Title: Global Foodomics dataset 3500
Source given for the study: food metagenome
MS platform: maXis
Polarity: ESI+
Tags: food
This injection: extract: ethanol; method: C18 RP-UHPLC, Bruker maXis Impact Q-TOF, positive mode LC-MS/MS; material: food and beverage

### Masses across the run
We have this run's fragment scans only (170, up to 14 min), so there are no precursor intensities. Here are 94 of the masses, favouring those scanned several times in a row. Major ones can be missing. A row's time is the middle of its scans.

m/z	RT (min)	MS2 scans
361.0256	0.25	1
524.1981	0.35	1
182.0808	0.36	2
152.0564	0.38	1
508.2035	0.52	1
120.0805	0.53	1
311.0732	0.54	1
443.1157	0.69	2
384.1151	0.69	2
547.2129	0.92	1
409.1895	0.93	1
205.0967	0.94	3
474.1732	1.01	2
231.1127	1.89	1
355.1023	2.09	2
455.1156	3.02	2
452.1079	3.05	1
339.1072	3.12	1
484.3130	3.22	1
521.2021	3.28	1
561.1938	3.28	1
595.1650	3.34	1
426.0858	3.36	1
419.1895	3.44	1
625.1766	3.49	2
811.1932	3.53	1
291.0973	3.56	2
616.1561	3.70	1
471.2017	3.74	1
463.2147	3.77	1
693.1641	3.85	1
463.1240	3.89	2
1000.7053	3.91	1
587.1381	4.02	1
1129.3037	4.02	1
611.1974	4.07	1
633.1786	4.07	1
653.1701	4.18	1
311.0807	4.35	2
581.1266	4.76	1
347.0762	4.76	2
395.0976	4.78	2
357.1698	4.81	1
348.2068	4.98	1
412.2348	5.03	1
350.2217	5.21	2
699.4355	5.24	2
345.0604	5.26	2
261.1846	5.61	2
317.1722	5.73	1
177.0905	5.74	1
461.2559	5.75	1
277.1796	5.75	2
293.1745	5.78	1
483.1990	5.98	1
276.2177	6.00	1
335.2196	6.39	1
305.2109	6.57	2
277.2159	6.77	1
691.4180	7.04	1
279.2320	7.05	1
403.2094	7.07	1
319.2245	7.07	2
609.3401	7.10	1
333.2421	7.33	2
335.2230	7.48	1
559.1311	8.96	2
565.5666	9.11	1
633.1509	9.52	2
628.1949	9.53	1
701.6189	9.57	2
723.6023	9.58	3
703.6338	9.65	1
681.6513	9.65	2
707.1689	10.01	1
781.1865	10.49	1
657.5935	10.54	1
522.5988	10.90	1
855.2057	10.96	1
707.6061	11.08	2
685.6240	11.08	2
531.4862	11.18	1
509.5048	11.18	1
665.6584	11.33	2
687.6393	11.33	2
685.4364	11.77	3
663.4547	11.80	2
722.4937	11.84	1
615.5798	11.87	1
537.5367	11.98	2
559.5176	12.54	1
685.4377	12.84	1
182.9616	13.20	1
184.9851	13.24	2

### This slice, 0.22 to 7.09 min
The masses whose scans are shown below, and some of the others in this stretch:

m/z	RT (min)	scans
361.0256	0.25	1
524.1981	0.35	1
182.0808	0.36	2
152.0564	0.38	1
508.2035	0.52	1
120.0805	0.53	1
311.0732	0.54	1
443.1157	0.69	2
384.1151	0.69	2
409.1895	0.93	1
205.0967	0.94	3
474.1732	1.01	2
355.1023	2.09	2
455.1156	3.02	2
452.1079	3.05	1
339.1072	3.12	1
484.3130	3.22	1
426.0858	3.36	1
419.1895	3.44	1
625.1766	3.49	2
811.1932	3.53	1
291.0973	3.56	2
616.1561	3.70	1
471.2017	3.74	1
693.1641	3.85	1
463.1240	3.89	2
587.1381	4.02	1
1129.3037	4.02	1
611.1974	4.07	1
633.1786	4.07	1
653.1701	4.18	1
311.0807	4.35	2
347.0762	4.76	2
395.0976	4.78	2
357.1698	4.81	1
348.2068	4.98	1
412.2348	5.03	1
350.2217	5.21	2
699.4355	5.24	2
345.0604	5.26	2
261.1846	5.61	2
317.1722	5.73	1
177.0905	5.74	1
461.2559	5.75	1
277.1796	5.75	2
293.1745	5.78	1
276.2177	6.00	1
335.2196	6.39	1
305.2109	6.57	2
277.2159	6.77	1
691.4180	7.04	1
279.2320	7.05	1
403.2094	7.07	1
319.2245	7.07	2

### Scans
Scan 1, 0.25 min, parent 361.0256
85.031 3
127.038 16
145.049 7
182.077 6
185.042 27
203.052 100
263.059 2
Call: Likely inorganic or metal-containing ion. This scan alone may not settle the call.

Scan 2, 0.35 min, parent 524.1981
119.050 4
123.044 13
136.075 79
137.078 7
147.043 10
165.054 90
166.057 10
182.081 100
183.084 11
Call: Ion formula probably C21H34NO14+. This ion alone may not settle the call.
Fragment ions:
- m/z 123.044 C7H7O2+
- m/z 136.075 C8H10NO+
- m/z 147.043 C9H7O2+
- m/z 165.054 C9H9O3+
- m/z 182.081 C9H12NO3+

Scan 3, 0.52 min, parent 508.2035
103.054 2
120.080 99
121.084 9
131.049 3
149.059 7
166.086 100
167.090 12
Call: Ion formula probably C21H34NO13+. This ion alone may not settle the call.
Fragment ions:
- m/z 120.080 C8H10N+
- m/z 149.059 C9H9O2+
- m/z 166.086 C9H12NO2+

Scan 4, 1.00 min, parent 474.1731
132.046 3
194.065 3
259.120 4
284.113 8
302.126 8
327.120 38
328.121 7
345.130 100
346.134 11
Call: [M+H]+ of C20H23N7O7, probably Folinic acid, Nc1nc(=O)c2c([nH]1)NCC(CNc1ccc(C(=O)NC(CCC(=O)O)C(=O)O)cc1)N2C=O. Class: Carboxylic acids and derivatives.
Fragment ions:
- m/z 345.130 C15H17N6O4+ (C5H7NO3 lost)
Structure candidates for C20H23N7O7 [M+H]+, most likely first:
- Folinic acid, Nc1nc(=O)c2c([nH]1)NCC(CNc1ccc(C(=O)NC(CCC(=O)O)C(=O)O)cc1)N2C=O 75%
- CN1C(=O)c2nc(N)nc(=O)n2CC1CNc1ccc(C(=O)NC(CCC(=O)O)C(=O)O)cc1 5%
- 10-Formyltetrahydrofolate, Nc1nc2c(c(=O)[nH]1)NC(CN(C=O)c1ccc(C(=O)NC(CCC(=O)O)C(=O)O)cc1)CN2 3%
- other 17%

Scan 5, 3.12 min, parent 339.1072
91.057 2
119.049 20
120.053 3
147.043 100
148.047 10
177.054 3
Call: Tentatively 4-P-Coumaroylquinic acid, O=C(C=Cc1ccc(O)cc1)OC1C(O)CC(O)(C(=O)O)CC1O or a related isomer (C16H18O8, [M+H]+).
Fragment ions:
- m/z 119.049 C8H7O+
- m/z 147.043 C9H7O2+ (C7H12O6 lost)

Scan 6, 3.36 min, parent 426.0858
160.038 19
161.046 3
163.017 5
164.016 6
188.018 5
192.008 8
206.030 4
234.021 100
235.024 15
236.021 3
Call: Ranked ion formulas (unconfirmed): C18H20NO9S+, score 0.88. If C18H20NO9S+: fragments: 234.021 C11H8NO3S+, 206.030 C6H8NO7+, 188.018 C6H6NO6+, 164.016 C8H6NOS+, 160.038 C9H6NO2+.

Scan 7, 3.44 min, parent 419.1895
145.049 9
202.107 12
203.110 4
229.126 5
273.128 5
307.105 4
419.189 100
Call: Ion formula probably C18H28N4NaO6+. This ion alone may not settle the call.
Fragment ions:
- m/z 202.107 C9H16NO4+
- m/z 229.126 C7H18N4NaO3+ (C11H10O3 lost)
- m/z 419.189 C18H28N4NaO6+ (precursor)

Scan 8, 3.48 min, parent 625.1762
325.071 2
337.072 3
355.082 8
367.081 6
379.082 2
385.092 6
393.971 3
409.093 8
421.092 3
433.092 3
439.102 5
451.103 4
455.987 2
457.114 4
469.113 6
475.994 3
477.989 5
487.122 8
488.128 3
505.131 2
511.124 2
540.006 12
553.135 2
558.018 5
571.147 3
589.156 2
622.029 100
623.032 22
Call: Ion formula C28H33O16+; adduct and structure open. Some main peaks are unassigned, so the spectrum may be mixed.

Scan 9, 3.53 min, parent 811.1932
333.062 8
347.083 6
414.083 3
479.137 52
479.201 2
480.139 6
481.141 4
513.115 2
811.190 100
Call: Likely formula C33H40O22 ([M+Na]+, ion C33H40NaO22+). Class: Flavonoids.

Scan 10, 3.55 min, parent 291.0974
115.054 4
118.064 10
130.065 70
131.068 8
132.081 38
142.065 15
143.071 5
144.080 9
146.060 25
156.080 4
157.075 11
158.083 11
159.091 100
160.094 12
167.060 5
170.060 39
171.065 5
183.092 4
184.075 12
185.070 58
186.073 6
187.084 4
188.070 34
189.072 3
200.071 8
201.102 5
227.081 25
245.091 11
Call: [M+H]+ of C14H14N2O5; best candidate, uncertain: Malonyltryptophan, O=C(O)CC(=O)NC(Cc1c[nH]c2ccccc12)C(=O)O. Class: Carboxylic acids and derivatives.
Fragment ions:
- m/z 118.064 C8H8N+ (C6H7NO5 lost)
- m/z 130.065 C9H8N+ (C5H7NO5 lost)
- m/z 132.081 C9H10N+ (C5H5NO5 lost)
- m/z 142.065 C10H8N+ (C4H7NO5 lost)
- m/z 144.080 C10H10N+ (C4H5NO5 lost)
- m/z 146.060 C9H8NO+ (C5H7NO4 lost)
- m/z 157.075 C10H9N2+ (C4H6O5 lost)
- m/z 158.083 C10H10N2+•
- m/z 159.091 C10H11N2+ (C4H4O5 lost)
- m/z 167.060 C11H7N2+ (C3H8O5 lost)
- m/z 170.060 C11H8NO+ (C3H7NO4 lost)
- m/z 184.075 C12H10NO+ (C2H5NO4 lost)
- m/z 185.070 C11H9N2O+ (C3H6O4 lost)
- m/z 188.070 C11H10NO2+ (C3H5NO3 lost)
- m/z 200.071 C12H10NO2+ (C2H5NO3 lost)
- m/z 201.102 C12H13N2O+ (C2H2O4 lost)
- m/z 227.081 C13H11N2O2+ (CH2O2 + H2O lost)
- m/z 245.091 C13H13N2O3+ (CH2O2 lost)
Structure candidates for C14H14N2O5 [M+H]+, most likely first:
- Malonyltryptophan, O=C(O)CC(=O)NC(Cc1c[nH]c2ccccc12)C(=O)O 66%
- other 34%

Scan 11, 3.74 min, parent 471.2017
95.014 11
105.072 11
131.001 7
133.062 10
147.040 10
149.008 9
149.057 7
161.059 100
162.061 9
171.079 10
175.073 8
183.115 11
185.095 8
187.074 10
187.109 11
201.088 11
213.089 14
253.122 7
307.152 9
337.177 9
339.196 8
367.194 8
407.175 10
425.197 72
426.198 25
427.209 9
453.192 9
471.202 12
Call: Precursor loses CH2O2 to 425.197. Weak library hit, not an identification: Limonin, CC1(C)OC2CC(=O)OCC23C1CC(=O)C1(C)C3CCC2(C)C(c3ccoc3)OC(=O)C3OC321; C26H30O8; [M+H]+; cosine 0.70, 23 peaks.

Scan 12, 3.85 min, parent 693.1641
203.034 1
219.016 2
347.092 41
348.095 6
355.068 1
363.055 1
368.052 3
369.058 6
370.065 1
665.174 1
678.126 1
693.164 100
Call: Likely formula C29H34O18 ([M+Na]+, ion C29H34NaO18+). Class: Flavonoids.
Fragment ions:
- m/z 369.058 C17H14NaO8+
- m/z 693.164 C29H34NaO18+ (precursor)
Structure candidates for C29H34O18 [M+Na]+, most likely first:
- COc1cc(-c2oc3cc(O)c(OC)c(O)c3c(=O)c2OC2OC(COC3OC(CO)C(O)C(O)C3O)C(O)C(O)C2O)ccc1O 11%
- COc1cc(-c2oc3cc(O)cc(O)c3c(=O)c2OC2OC(COC3OC(CO)C(O)C(O)C3O)C(O)C(O)C2O)cc(OC)c1O 7%
- other 82%

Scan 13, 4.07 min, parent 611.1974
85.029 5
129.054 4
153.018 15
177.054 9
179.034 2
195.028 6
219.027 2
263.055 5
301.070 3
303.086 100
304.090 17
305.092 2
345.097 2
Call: Tentatively Hesperidin, COc1ccc(C2CC(=O)c3c(O)cc(OC4OC(COC5OC(C)C(O)C(O)C5O)C(O)C(O)C4O)cc3O2)cc1O or a related isomer (C28H34O15, [M+H]+). Class: Flavonoids.
Fragment ions:
- m/z 85.029 C4H5O2+
- m/z 153.018 C7H5O4+
- m/z 177.054 C10H9O3+
- m/z 195.028 C9H7O5+
- m/z 263.055 C13H11O6+
- m/z 303.086 C16H15O6+

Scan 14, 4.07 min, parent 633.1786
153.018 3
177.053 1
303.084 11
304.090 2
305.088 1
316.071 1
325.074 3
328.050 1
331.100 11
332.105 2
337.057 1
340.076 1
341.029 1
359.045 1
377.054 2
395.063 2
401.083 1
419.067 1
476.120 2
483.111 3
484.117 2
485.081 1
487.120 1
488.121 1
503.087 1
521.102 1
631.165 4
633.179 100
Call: Elutes with scan 13, and the two masses fit one molecule, C28H34O15, as [M+H]+ there and [M+Na]+ here. Likely Hesperidin, COc1ccc(C2CC(=O)c3c(O)cc(OC4OC(COC5OC(C)C(O)C(O)C5O)C(O)C(O)C4O)cc3O2)cc1O or a close isomer (C28H34O15, [M+Na]+). Class: Flavonoids.
Fragment ions:
- m/z 153.018 C7H5O4+
- m/z 177.053 C8H10NaO3+
- m/z 325.074 C9H18NaO11+
- m/z 331.100 C12H20NaO9+
- m/z 341.029 C17H9O8+
- m/z 359.045 C10H15O14+
- m/z 401.083 C18H18NaO9+
- m/z 484.117 C19H25NaO13+•
- m/z 487.120 C22H24NaO11+ (C6H10O4 lost)
- m/z 633.179 C28H34NaO15+ (precursor)
Structure candidates for C28H34O15 [M+Na]+, most likely first:
- Hesperidin, COc1ccc(C2CC(=O)c3c(O)cc(OC4OC(COC5OC(C)C(O)C(O)C5O)C(O)C(O)C4O)cc3O2)cc1O 6%
- COc1cc(C2CC(=O)c3c(O)cc(OC4OC(CO)C(O)C(O)C4OC4OC(C)C(O)C(O)C4O)cc3O2)ccc1O 4%
- Neohesperidin, COc1ccc(C2CC(=O)c3c(O)cc(OC4OC(CO)C(O)C(O)C4OC4OC(C)C(O)C(O)C4O)cc3O2)cc1O 4%
- other 86%

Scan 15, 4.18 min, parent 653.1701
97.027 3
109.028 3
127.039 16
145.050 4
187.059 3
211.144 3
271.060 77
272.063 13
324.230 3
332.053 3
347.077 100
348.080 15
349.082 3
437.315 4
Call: Tentatively COc1cc(-c2oc3c(OC)c(O)cc(O)c3c(=O)c2OC2OC(COC(=O)CC(C)(O)CC(=O)O)C(O)C(O)C2O)ccc1O or a related isomer (C29H32O17, [M+H]+).
Fragment ions:
- m/z 127.039 C6H7O3+
- m/z 271.060 C15H11O5+
- m/z 347.077 C17H15O8+

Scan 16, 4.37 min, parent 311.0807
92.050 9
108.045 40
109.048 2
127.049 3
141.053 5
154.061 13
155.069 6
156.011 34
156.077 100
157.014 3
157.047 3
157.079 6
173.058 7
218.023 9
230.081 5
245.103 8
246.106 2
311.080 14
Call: [M+H]+ of C12H14N4O4S, probably Sulfadimethoxine, COc1cc(NS(=O)(=O)c2ccc(N)cc2)nc(OC)n1. Class: Benzene and substituted derivatives.
Fragment ions:
- m/z 92.050 C6H6N+ (*c1ccc(N)cc1)
- m/z 108.045 C6H6NO+
- m/z 154.061 C6H8N3O2+ (*Nc1cc(OC)nc(OC)n1)
- m/z 156.011 C6H6NO2S+ (*S(=O)(=O)c1ccc(N)cc1)
- m/z 156.077 C6H10N3O2+ (*Nc1cc(OC)nc(OC)n1)
- m/z 218.023 C6H8N3O4S+ (*S(=O)(=O)Nc1cc(OC)nc(OC)n1)
- m/z 245.103 C12H13N4O2+ (H2O2S lost)
- m/z 311.080 C12H15N4O4S+ (precursor)
Structure candidates for C12H14N4O4S [M+H]+, most likely first:
- Sulfadimethoxine, COc1cc(NS(=O)(=O)c2ccc(N)cc2)nc(OC)n1 79%
- sulphamoprine, COc1cc(OC)nc(NS(=O)(=O)c2ccc(N)cc2)n1 9%
- Sulfadoxine, COc1ncnc(NS(=O)(=O)c2ccc(N)cc2)c1OC 5%
- other 7%

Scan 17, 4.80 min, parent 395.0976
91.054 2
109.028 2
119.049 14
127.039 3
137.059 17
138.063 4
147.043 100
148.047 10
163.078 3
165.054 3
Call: Ion formula probably C18H19O10+.
Fragment ions:
- m/z 119.049 C8H7O+
- m/z 137.059 C8H9O2+
- m/z 147.043 C9H7O2+

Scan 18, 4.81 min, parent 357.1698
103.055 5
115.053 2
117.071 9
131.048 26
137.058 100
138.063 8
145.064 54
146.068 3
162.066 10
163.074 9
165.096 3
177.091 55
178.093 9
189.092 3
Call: Ion formula probably C21H25O5+. This scan alone may not settle the call.
Fragment ions:
- m/z 103.055 C8H7+
- m/z 117.071 C9H9+
- m/z 131.048 C9H7O+
- m/z 145.064 C10H9O+
- m/z 162.066 C10H10O2+•
- m/z 163.074 C10H11O2+ (C11H14O3 lost)
- m/z 177.091 C11H13O2+ (C10H12O3 lost)

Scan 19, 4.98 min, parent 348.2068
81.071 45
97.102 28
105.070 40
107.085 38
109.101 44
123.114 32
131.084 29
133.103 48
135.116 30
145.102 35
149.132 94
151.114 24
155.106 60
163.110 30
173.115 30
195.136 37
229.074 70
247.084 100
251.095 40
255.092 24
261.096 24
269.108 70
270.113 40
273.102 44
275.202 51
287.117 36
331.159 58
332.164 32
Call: Fragments with one fitting formula: 149.132 C11H17+, 145.102 C11H13+, 135.116 C10H15+, 109.101 C8H13+, 107.085 C8H11+, 105.070 C8H9+.

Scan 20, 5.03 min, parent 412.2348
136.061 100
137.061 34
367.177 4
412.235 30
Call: [M+H]+ of C22H29N5O3; best candidate, uncertain: CCCCCC(CC(=O)CCc1ccc(O)c(OC)c1)n1cnc2c(N)ncnc21. Class: Imidazopyrimidines.
Fragment ions:
- m/z 136.061 C5H6N5+
- m/z 412.235 C22H30N5O3+ (precursor)
Structure candidates for C22H29N5O3 [M+H]+, most likely first:
- CCCCCC(CC(=O)CCc1ccc(O)c(OC)c1)n1cnc2c(N)ncnc21 65%
- other 35%

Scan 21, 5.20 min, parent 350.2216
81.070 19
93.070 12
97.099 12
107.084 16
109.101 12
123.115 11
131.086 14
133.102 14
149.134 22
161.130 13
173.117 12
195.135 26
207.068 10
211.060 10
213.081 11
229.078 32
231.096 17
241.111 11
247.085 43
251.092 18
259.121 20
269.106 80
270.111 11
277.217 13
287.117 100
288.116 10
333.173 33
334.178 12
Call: Fragments with one fitting formula: 133.102 C10H13+, 109.101 C8H13+, 93.070 C7H9+, 81.070 C6H9+.

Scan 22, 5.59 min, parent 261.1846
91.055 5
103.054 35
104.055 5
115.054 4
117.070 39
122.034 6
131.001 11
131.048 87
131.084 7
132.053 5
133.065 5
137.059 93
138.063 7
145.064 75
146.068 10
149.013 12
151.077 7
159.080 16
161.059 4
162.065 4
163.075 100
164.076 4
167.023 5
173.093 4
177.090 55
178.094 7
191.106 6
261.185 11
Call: Tentatively Paradol, CCCCCCCC(=O)CCc1ccc(O)c(OC)c1 or a related isomer (C17H26O3, [M+H-H2O]+). Class: Phenols.
Fragment ions:
- m/z 91.055 C7H7+ (C10H18O2 lost)
- m/z 103.054 C8H7+ (C9H18O2 lost)
- m/z 115.054 C9H7+ (C8H18O2 lost)
- m/z 117.070 C9H9+ (C8H16O2 lost)
- m/z 131.048 C9H7O+ (C8H18O lost)
- m/z 131.084 C10H11+ (C7H14O2 lost)
- m/z 133.065 C9H9O+ (C8H16O lost)
- m/z 137.059 C8H9O2+ (C9H16 lost)
- m/z 145.064 C10H9O+ (C7H16O lost)
- m/z 159.080 C11H11O+ (C6H14O lost)
- m/z 163.075 C10H11O2+ (C7H14 lost)
- m/z 177.090 C11H13O2+ (C6H12 lost)
- m/z 191.106 C12H15O2+ (C5H10 lost)
- m/z 261.185 C17H25O2+ (precursor)
Structure candidates for C17H26O3 [M+H-H2O]+, most likely first:
- Paradol, CCCCCCCC(=O)CCc1ccc(O)c(OC)c1 50%
- other 50%

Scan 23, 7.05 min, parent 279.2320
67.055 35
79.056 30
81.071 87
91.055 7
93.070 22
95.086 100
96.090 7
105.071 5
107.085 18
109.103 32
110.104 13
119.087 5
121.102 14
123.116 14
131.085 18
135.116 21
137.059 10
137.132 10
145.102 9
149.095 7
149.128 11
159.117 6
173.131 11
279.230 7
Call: Ion formula C18H31O2+; adduct and structure open. Class: Fatty Acyls. This scan alone may not settle the call.
Fragment ions:
- m/z 81.071 C6H9+ (C12H22O2 lost)
- m/z 93.070 C7H9+ (C11H22O2 lost)
- m/z 95.086 C7H11+ (C11H20O2 lost)
- m/z 105.071 C8H9+ (C10H22O2 lost)
- m/z 107.085 C8H11+ (C10H20O2 lost)
- m/z 121.102 C9H13+ (C9H18O2 lost)
- m/z 123.116 C9H15+ (C9H16O2 lost)
- m/z 131.085 C10H11+
- m/z 135.116 C10H15+ (C8H16O2 lost)
- m/z 137.059 C8H9O2+ (C10H22 lost)
- m/z 137.132 C10H17+ (C8H14O2 lost)
- m/z 149.095 C10H13O+ (C8H18O lost)
- m/z 279.230 C18H31O2+ (precursor)

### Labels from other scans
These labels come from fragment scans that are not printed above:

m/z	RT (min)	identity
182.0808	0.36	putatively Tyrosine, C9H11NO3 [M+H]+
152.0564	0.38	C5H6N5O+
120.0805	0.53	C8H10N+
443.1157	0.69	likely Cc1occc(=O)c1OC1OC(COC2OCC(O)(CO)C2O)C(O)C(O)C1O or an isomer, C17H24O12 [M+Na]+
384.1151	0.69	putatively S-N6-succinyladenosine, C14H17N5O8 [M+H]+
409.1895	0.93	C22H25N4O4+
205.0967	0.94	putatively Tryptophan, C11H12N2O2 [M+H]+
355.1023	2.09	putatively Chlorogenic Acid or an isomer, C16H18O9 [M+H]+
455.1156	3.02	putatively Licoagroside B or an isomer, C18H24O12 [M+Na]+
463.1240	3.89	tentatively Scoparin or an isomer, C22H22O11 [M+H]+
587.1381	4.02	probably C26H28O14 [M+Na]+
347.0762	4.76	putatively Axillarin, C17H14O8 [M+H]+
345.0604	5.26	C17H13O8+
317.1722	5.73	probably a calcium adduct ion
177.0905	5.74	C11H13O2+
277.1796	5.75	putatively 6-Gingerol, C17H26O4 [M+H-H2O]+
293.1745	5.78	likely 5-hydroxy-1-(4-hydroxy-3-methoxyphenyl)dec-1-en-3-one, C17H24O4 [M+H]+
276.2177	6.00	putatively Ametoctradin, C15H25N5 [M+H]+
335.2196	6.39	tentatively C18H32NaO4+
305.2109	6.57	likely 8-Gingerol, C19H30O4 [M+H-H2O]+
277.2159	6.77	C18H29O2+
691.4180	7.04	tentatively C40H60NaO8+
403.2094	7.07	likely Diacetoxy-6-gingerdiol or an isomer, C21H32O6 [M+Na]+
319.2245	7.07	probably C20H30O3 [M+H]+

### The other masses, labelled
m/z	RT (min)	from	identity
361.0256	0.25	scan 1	probably an inorganic or metal-containing ion
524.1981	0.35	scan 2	tentatively C21H34NO14+
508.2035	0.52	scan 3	tentatively C21H34NO13+
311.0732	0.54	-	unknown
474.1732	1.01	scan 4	likely Folinic acid, C20H23N7O7 [M+H]+
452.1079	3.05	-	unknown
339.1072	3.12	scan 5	tentatively 4-P-Coumaroylquinic acid or an isomer, C16H18O8 [M+H]+
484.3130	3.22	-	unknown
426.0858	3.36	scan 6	unknown
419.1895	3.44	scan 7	tentatively C18H28N4NaO6+
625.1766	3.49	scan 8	probably C28H33O16+ (the spectrum may be mixed)
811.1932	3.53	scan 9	probably C33H40O22 [M+Na]+
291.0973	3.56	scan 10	tentatively Malonyltryptophan, C14H14N2O5 [M+H]+
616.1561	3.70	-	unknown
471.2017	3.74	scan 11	unknown
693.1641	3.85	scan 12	probably C29H34O18 [M+Na]+
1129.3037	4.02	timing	probably [2M+H]+ of the molecule that gives 587.1381 (C26H28O14)
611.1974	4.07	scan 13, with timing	probably [M+H]+ of the molecule that gives 633.1786 (likely Hesperidin or an isomer)
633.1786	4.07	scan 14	likely Hesperidin or an isomer, C28H34O15 [M+Na]+
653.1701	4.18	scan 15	tentatively COc1cc(-c2oc3c(OC)c(O)cc(O)c3c(=O)c2OC2OC(COC(=O)CC(C)(O)CC(=O)O)C(O)C(O)C2O)ccc1O or an isomer, C29H32O17 [M+H]+
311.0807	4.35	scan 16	likely Sulfadimethoxine, C12H14N4O4S [M+H]+, often an added standard
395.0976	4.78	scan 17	tentatively C18H19O10+
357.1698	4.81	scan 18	tentatively C21H25O5+
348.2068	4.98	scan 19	unknown
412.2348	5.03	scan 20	tentatively CCCCCC(CC(=O)CCc1ccc(O)c(OC)c1)n1cnc2c(N)ncnc21, C22H29N5O3 [M+H]+
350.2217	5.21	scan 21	unknown
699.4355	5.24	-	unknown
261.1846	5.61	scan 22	tentatively Paradol or an isomer, C17H26O3 [M+H-H2O]+
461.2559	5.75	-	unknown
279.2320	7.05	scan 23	probably C18H31O2+

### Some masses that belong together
- At 4.02 min, 2 masses probably come from one molecule, C26H28O14: 587.1381 [M+Na]+ and 1129.3037 [2M+H]+.
- At 4.07 min, 2 masses probably come from one molecule, likely Hesperidin or an isomer (C28H34O15): 633.1786 [M+Na]+ and 611.1974 [M+H]+.